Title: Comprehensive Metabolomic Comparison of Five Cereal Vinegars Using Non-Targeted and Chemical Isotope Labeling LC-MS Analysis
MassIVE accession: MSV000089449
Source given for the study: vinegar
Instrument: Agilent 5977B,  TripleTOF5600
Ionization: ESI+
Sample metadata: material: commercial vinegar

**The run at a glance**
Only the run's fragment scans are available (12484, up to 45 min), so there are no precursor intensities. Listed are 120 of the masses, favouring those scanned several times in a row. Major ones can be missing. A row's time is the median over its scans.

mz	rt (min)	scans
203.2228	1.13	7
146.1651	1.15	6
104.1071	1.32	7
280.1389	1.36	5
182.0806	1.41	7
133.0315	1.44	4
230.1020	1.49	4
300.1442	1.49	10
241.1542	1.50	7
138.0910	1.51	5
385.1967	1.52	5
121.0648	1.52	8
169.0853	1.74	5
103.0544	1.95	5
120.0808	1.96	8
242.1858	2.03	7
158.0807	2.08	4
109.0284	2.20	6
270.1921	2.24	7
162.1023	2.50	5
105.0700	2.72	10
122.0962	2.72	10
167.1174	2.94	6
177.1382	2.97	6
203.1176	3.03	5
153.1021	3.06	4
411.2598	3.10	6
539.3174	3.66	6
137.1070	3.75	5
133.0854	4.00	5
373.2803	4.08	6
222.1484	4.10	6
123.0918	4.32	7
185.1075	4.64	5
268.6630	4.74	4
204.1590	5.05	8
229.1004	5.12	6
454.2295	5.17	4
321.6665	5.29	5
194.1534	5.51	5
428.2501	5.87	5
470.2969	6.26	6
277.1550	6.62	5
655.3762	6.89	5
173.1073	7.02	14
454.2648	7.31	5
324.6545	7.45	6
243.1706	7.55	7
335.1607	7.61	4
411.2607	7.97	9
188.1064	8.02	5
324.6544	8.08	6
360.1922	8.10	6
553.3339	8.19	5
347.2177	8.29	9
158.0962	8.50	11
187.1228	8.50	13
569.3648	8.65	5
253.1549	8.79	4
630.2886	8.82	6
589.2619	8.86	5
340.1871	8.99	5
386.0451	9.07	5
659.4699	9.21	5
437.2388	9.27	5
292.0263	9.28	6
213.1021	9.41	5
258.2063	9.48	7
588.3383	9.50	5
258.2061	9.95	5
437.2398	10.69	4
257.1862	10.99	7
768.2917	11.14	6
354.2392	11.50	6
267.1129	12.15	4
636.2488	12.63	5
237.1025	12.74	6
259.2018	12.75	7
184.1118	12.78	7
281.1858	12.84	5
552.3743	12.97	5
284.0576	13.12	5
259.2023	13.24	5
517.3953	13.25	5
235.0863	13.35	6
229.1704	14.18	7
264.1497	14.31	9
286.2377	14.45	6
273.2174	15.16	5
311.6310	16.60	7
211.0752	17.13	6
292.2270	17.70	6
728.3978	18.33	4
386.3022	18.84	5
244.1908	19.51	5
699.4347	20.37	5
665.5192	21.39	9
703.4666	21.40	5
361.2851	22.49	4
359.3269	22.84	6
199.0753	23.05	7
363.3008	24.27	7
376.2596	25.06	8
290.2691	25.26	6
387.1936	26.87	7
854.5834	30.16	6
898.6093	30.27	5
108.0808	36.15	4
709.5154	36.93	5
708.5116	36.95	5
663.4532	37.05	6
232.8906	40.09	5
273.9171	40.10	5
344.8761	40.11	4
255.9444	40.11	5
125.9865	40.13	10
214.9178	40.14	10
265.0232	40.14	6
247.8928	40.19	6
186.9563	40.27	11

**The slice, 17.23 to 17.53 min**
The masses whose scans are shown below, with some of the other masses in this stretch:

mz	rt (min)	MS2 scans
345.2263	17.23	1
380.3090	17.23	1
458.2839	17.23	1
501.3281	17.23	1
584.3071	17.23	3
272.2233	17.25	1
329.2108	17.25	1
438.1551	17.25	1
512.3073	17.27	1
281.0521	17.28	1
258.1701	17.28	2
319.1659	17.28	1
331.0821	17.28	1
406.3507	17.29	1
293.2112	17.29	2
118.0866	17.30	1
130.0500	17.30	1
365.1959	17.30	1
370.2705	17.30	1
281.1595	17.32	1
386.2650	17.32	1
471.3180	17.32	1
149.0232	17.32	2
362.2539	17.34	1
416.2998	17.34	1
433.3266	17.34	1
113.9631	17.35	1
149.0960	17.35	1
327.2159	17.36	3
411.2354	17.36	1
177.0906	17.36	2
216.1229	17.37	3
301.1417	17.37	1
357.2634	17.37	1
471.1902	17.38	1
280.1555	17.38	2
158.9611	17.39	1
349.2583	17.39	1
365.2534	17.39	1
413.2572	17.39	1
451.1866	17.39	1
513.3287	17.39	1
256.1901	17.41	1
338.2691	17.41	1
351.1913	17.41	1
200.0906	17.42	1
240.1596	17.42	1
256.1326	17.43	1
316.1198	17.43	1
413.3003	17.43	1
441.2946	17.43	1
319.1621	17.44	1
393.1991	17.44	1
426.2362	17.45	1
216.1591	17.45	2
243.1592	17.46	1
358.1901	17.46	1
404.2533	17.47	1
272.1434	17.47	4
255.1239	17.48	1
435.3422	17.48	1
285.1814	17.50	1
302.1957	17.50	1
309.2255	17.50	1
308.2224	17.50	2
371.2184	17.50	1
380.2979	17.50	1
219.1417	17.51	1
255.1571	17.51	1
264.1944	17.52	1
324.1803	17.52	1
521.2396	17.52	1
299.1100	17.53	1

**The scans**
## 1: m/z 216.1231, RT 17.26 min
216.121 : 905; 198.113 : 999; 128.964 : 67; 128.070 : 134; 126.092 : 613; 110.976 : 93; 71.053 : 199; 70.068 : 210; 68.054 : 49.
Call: Neutral losses: H2O to 198.113. Ranked ion formulas (unconfirmed): C10H18NO4+ 0.93. The first would be C10H17NO4 as [M+H]+. Under C10H18NO4+: peaks explained: 198.113 C10H16NO3+, 128.070 C6H10NO2+, 126.092 C7H12NO+.

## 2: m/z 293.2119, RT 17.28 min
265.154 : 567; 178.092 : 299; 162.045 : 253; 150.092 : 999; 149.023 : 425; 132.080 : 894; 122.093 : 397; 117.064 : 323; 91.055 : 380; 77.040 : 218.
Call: By mass alone: 91.055 C7H7+. Commonly read as 91.055 (benzyl or tropylium), though other structures fit.

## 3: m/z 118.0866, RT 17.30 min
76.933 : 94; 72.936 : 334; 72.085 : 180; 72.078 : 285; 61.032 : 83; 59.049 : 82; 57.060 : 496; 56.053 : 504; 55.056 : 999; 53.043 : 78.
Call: The ion is C5H12NO2+. Some main peaks are unassigned, so the spectrum may be mixed.

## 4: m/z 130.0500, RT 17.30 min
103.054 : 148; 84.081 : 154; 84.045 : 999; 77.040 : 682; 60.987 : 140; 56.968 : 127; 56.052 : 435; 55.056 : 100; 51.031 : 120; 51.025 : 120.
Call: The ion is C5H8NO3+.

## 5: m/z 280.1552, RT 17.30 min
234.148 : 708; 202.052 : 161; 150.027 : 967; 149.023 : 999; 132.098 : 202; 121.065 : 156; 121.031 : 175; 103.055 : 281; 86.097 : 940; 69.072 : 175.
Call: Tentative composition C15H22NO4+. Confidence 0.83. Likely class: Carboxylic acids and derivatives.
Assigned peaks: m/z 86.097 C5H12N+ loss of C10H10O4; m/z 103.055 C8H7+ loss of C7H15NO4; m/z 121.065 C8H9O+ loss of C7H13NO3; m/z 149.023 C8H5O3+ loss of C7H17NO; m/z 234.148 C14H20NO2+ loss of CH2O2

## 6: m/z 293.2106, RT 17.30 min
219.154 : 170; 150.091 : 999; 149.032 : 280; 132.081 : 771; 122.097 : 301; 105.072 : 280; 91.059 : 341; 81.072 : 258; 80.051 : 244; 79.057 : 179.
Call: By mass alone: 80.051 C5H6N+.

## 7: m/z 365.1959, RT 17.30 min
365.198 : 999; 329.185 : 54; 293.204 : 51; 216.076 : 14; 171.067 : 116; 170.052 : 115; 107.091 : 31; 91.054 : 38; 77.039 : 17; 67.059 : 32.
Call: By mass alone: 91.054 C7H7+, 77.039 C6H5+. Commonly read as 91.054 (benzyl or tropylium), though other structures fit.

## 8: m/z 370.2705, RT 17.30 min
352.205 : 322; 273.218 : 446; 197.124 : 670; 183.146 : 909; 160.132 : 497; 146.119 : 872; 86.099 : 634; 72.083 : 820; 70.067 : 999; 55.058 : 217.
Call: Tentative composition C19H36N3O4+. This scan alone may not settle the call.

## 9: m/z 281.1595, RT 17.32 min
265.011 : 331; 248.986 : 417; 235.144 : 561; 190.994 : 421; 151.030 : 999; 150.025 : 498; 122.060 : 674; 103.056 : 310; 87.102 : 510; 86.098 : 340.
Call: Tentative composition C15H22NO4+. The selected precursor is its M+1 isotope peak.

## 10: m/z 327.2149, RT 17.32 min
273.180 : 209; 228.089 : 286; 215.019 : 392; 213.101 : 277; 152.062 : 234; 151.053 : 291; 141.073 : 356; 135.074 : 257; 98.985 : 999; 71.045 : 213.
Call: No confident match or formula.

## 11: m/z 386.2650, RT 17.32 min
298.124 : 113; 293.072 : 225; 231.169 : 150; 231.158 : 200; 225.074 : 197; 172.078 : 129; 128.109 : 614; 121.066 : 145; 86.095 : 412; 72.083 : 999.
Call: By mass alone: 121.066 C8H9O+.

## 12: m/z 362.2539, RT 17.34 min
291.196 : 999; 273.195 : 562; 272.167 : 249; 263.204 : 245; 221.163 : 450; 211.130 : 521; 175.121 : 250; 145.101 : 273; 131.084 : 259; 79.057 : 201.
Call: By mass alone: 145.101 C11H13+.

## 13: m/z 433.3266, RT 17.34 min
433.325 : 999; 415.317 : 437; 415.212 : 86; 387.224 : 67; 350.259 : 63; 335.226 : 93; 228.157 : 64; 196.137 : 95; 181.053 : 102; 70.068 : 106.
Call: C22H45N2O6+; most likely C22H44N2O6 as [M+H]+. No structure assigned.

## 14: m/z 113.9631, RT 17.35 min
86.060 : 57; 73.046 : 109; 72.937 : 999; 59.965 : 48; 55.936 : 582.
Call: Likely inorganic or metal-containing ion. Confidence 0.80.

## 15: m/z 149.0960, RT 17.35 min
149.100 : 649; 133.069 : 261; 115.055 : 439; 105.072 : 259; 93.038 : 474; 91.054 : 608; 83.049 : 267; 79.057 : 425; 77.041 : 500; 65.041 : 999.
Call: By mass alone: 91.054 C7H7+. Commonly read as 91.054 (benzyl or tropylium), though other structures fit.

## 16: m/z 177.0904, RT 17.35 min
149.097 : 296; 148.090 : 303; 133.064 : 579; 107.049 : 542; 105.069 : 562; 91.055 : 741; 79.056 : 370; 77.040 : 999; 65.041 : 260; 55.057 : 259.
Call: C11H13O2+; most likely C11H12O2 as [M+H]+. No structure assigned. Confidence 0.86.
Assigned peaks: m/z 91.055 C7H7+ loss of C4H6O2; m/z 105.069 C8H9+ loss of C3H4O2; m/z 107.049 C7H7O+ loss of C4H6O; m/z 133.064 C9H9O+ loss of C2H4O; m/z 149.097 C10H13O+ loss of CO

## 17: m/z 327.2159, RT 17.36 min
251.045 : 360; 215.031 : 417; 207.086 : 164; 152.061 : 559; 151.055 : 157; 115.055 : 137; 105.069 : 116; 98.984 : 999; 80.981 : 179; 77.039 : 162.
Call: Tentative composition C18H31O5+. This spectrum alone may not be enough to confirm it.

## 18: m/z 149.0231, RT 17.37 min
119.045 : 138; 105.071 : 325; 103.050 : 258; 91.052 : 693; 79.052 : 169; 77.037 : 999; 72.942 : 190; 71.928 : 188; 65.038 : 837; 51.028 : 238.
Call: The ion is C8H5O3+. Some main peaks are unassigned, so the spectrum may be mixed.

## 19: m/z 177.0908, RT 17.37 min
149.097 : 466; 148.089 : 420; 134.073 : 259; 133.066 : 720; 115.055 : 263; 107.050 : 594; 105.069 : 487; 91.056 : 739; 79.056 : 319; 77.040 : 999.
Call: Tentative composition C11H13O2+. This spectrum alone may not be enough to confirm it.

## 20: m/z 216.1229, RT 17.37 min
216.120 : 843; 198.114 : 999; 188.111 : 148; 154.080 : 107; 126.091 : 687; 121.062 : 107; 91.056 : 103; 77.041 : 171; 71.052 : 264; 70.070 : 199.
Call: Ranked ion formulas (unconfirmed): C10H18NO4+ 0.89. The first would be C10H17NO4 as [M+H]+. Under C10H18NO4+: fragment formulas: 198.114 C10H16NO3+, 126.091 C7H12NO+.

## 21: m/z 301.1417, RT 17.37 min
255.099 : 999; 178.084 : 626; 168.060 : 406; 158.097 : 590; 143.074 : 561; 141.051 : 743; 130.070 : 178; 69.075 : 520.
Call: Neutral losses: C2H6O to 255.099. By mass alone: 158.097 C11H12N+.

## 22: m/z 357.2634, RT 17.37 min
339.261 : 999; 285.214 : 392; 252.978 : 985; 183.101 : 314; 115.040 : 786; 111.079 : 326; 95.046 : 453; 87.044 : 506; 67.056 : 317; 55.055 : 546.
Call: Tentative composition C20H37O5+. This spectrum alone may not be enough to confirm it.

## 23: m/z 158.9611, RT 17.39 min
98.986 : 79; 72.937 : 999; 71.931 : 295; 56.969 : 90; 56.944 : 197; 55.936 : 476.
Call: Likely inorganic or metal-containing ion. Confidence 0.80.

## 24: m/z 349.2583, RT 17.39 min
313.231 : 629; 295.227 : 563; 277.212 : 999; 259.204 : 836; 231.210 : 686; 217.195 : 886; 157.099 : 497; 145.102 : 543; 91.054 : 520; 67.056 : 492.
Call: Tentative composition C18H37O6+. This spectrum alone may not be enough to confirm it. Confidence 0.68.
Assigned peaks: m/z 91.054 C7H7+; m/z 145.102 C11H13+; m/z 217.195 C16H25+; m/z 231.210 C17H27+; m/z 259.204 C18H27O+; m/z 295.227 C18H31O3+ loss of 3 H2O
Chance of each structure for C18H36O6 [M+H]+: 0.15 9,10,12,13-Tetrahydroxyoctadecanoic acid, CCCCCC(O)C(O)CC(O)C(O)CCCCCCCC(=O)O; 0.85 something else

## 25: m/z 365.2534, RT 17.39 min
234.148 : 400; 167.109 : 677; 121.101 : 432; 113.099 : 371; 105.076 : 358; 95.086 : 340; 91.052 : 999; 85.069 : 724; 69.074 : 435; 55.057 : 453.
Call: By mass alone: 121.101 C9H13+, 95.086 C7H11+.

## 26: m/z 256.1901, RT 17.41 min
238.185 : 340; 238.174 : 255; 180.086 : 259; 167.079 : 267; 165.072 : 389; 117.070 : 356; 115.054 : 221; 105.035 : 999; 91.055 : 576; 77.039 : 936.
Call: The ion is C14H26NO3+. Some main peaks are unassigned, so the spectrum may be mixed.

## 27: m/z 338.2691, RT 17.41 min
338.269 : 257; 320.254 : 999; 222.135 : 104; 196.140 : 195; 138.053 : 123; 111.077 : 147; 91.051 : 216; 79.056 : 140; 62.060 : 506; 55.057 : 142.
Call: Tentative composition C20H36NO3+.

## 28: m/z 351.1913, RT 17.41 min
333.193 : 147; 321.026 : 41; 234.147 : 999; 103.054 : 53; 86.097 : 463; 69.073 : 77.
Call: By mass alone: 103.054 C8H7+, 86.097 C5H12N+. Commonly read as 86.097 (leucine or isoleucine immonium), though other structures fit. Ranked ion formulas (unconfirmed): C18H27N2O5+ 0.37.

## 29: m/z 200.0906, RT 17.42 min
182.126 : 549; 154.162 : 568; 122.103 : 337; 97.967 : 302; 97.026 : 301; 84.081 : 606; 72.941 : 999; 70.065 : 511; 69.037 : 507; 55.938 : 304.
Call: By mass alone: 84.081 C5H10N+, 70.065 C4H8N+. Commonly read as 84.081 (lysine or pipecolate immonium), 70.065 (proline immonium), though other structures fit.

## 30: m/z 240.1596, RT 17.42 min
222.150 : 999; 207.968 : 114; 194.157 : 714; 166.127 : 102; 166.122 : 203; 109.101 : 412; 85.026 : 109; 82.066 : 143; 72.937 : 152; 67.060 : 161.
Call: The ion is C13H22NO3+. Confidence 0.99.
Assigned peaks: m/z 82.066 C5H8N+ loss of C8H14O3; m/z 109.101 C8H13+ loss of C5H9NO3; m/z 166.122 C10H16NO+ loss of C3H6O2; m/z 222.150 C13H20NO2+ loss of H2O
Chance of each structure for C13H21NO3 [M+H]+: 0.14 C=CCNC(=O)C1CCC(C)(C(=O)O)C1(C)C; 0.86 something else

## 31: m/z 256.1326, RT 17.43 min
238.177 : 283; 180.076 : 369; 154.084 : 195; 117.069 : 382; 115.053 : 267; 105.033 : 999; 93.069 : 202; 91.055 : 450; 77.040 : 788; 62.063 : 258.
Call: By mass alone: 91.055 C7H7+. Commonly read as 91.055 (benzyl or tropylium), though other structures fit.

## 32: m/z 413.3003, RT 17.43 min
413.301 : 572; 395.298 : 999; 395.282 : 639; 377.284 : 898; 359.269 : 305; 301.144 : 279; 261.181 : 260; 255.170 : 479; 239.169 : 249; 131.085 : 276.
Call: Neutral losses: 3 H2O to 359.269. By mass alone: 131.085 C10H11+.

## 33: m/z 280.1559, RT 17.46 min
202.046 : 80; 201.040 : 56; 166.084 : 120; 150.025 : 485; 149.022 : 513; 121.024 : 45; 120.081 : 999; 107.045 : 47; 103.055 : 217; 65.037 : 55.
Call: Tentative composition C15H22NO4+. This scan alone may not settle the call. Confidence 0.78.
Assigned peaks: m/z 65.037 C5H5+; m/z 103.055 C8H7+ loss of C7H15NO4; m/z 120.081 C8H10N+ loss of C7H12O4

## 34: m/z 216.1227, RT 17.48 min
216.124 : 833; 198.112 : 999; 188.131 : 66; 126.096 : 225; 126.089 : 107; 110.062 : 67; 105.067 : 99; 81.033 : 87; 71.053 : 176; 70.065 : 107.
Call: Tentative composition C10H18NO4+. This spectrum alone may not be enough to confirm it. Confidence 0.55.
Assigned peaks: m/z 70.065 C4H8N+ loss of C6H10O4; m/z 81.033 C5H5O+ loss of C5H13NO3; m/z 198.112 C10H16NO3+ loss of H2O; m/z 216.124 precursor

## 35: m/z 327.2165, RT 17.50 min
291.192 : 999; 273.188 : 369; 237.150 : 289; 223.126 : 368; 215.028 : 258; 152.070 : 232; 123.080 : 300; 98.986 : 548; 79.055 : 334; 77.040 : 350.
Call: Tentative composition C18H31O5+.

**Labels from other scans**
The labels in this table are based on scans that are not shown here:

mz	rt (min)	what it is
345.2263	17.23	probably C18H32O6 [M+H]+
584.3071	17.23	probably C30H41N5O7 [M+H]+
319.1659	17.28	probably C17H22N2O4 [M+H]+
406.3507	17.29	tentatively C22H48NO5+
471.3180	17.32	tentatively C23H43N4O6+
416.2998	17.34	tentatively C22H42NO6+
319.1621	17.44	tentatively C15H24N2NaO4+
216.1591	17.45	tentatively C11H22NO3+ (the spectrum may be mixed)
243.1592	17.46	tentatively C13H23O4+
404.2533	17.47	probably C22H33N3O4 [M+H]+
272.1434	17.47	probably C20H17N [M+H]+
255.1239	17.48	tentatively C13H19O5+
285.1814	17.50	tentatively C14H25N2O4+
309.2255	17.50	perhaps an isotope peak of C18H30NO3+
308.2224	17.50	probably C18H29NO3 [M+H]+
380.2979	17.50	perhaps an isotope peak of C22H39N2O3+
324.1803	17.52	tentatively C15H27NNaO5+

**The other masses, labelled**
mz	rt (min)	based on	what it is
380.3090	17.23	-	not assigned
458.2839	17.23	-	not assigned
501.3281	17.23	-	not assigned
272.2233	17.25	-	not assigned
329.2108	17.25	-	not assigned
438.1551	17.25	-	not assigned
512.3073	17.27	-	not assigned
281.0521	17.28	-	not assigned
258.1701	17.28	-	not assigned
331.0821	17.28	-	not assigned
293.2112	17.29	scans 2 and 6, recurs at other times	not assigned (perhaps background, or a peak's tail)
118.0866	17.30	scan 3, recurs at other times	probably C5H12NO2+ (the spectrum may be mixed) (perhaps background, or a peak's tail)
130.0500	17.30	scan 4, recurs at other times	probably C5H8NO3+ (perhaps background, or a peak's tail)
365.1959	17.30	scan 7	not assigned
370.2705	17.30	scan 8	tentatively C19H36N3O4+
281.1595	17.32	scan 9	perhaps an isotope peak of C15H22NO4+
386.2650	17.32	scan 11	not assigned
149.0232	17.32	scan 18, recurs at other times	probably C8H5O3+ (the spectrum may be mixed) (perhaps background, or a peak's tail)
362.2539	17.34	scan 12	not assigned
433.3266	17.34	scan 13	probably C22H44N2O6 [M+H]+
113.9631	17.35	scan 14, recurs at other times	probably an inorganic or metal-containing ion (perhaps background, or a peak's tail)
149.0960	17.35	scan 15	not assigned
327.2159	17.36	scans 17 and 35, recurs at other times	tentatively C18H31O5+ (perhaps background, or a peak's tail)
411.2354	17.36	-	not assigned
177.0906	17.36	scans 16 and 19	probably C11H12O2 [M+H]+
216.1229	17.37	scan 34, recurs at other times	tentatively C10H18NO4+ (perhaps background, or a peak's tail)
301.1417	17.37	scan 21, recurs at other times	not assigned (perhaps background, or a peak's tail)
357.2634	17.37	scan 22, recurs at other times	tentatively C20H37O5+ (perhaps background, or a peak's tail)
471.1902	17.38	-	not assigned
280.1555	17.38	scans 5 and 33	tentatively C15H22NO4+
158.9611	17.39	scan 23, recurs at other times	probably an inorganic or metal-containing ion (perhaps background, or a peak's tail)
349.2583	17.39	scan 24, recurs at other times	tentatively C18H37O6+ (perhaps background, or a peak's tail)
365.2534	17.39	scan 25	not assigned
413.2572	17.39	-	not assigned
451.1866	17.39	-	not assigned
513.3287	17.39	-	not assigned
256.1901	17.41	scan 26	probably C14H26NO3+ (the spectrum may be mixed)
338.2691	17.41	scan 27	tentatively C20H36NO3+
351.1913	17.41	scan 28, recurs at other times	not assigned (perhaps background, or a peak's tail)
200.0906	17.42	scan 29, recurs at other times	not assigned (perhaps background, or a peak's tail)
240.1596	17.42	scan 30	C13H22NO3+
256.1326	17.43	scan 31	not assigned
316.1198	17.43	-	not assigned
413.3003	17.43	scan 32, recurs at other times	not assigned (perhaps background, or a peak's tail)
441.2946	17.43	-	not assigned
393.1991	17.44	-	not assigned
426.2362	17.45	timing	probably [M+Na]+ of the molecule that gives 404.2533 (C22H33N3O4)
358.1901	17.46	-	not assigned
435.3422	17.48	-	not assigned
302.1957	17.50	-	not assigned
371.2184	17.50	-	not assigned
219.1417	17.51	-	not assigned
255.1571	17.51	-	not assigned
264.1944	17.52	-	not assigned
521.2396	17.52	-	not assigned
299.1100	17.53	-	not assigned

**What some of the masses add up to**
- At 17.47 min, 2 masses probably come from one molecule, C22H33N3O4: 404.2533 [M+H]+ and 426.2362 [M+Na]+.